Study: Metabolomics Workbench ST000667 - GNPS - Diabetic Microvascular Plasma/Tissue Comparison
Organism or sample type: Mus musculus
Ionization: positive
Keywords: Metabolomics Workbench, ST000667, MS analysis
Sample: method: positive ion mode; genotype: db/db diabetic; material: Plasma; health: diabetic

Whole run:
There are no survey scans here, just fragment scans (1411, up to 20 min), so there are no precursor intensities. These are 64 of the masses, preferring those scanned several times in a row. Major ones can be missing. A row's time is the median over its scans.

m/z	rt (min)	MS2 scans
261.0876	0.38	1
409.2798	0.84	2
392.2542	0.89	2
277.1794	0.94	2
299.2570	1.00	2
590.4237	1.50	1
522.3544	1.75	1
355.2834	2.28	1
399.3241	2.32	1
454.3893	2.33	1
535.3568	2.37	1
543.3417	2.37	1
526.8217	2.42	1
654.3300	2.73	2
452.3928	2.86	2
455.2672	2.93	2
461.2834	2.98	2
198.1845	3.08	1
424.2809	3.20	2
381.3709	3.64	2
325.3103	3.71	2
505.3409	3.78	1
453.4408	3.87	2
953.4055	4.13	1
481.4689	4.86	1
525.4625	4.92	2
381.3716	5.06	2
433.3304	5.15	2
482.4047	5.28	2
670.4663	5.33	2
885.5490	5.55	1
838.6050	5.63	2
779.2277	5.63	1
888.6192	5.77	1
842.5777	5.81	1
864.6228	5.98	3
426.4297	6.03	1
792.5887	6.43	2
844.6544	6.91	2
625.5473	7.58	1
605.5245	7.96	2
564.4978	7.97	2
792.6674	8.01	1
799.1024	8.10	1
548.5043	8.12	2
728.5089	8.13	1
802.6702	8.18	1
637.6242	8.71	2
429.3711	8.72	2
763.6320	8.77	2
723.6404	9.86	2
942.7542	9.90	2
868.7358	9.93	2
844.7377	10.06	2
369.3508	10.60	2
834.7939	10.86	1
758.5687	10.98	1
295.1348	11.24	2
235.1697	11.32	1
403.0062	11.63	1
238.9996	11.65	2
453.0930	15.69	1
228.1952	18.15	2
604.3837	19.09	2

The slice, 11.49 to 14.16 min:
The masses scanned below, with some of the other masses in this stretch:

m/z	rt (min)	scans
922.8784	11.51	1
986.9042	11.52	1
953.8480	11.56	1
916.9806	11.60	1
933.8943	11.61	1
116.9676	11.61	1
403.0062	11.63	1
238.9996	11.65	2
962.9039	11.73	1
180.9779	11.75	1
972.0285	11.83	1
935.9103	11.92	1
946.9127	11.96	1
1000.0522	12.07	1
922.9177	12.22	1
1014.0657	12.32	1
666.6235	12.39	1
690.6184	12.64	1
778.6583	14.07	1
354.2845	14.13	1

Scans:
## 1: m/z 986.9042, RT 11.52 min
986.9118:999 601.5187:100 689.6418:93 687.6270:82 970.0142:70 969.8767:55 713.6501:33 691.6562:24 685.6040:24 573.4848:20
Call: The ion is C63H120NO6+. Likely class: Glycerolipids.
Peak assignments:
986.9118 C63H120NO6+ (precursor)
713.6501 C47H85O4+
689.6418 C45H85O4+
687.6270 C45H83O4+
685.6040 C44H79NO4+•
601.5187 C39H69O4+

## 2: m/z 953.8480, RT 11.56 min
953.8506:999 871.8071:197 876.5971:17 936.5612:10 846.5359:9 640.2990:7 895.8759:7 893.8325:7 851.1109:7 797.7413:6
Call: Best ion formula, uncertain: C60H114NaO6+.
Peak assignments:
953.8506 C60H114NaO6+ (precursor)
871.8071 C55H108NaO5+ (C5H6O lost)

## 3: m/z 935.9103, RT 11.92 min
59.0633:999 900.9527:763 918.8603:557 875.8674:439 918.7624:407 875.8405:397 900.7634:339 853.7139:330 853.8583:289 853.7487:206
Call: Best ion formula, uncertain: C59H119N2O5+. This ion alone may not settle the call.

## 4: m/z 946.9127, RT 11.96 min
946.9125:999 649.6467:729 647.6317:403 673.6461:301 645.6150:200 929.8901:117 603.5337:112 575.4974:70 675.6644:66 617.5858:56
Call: Best ion formula, uncertain: C61H120NO5+.
Peak assignments:
946.9125 C61H120NO5+ (precursor)
929.8901 C61H117O5+ (NH3 lost)
675.6644 C45H87O3+
649.6467 C43H85O3+
647.6317 C43H83O3+
617.5858 C41H77O3+

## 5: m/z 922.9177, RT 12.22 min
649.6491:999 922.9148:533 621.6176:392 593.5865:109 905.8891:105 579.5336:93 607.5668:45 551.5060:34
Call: Best ion formula, uncertain: C59H120NO5+.
Peak assignments:
922.9148 C59H120NO5+ (precursor)
905.8891 C59H117O5+ (NH3 lost)
649.6491 C43H85O3+
621.6176 C41H81O3+
593.5865 C39H77O3+

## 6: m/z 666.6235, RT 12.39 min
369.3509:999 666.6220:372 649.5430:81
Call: Likely formula C45H76O2 ([M+NH4]+, ion C45H80NO2+). Likely class: Steroids and steroid derivatives.
Peak assignments:
666.6220 C45H80NO2+ (precursor)
369.3509 C27H45+

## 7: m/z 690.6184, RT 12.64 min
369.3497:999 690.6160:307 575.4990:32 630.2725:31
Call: cholesteryl ester; CE 20:4; C47H76O2; [M+NH4]+.

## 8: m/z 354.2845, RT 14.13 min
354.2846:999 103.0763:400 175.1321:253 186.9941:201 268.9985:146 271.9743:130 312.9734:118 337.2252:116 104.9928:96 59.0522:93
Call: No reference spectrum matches. No confident formula. Low-mass fragments fit 103.0763 C5H11O2+.

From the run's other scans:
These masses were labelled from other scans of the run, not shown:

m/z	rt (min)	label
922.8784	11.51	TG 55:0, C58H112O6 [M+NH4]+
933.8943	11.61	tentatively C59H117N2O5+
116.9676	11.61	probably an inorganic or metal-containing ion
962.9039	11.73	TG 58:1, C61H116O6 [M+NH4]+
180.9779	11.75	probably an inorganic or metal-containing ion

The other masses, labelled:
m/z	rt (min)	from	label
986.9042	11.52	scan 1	C63H120NO6+
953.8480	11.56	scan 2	tentatively C60H114NaO6+
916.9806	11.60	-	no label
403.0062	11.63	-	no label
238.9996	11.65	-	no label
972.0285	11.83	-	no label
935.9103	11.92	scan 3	tentatively C59H119N2O5+
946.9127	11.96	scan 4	tentatively C61H120NO5+
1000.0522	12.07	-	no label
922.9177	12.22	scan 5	tentatively C59H120NO5+
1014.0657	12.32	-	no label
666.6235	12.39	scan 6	probably C45H76O2 [M+NH4]+
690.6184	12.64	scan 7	CE 20:4, C47H76O2 [M+NH4]+
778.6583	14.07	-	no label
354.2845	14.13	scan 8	no label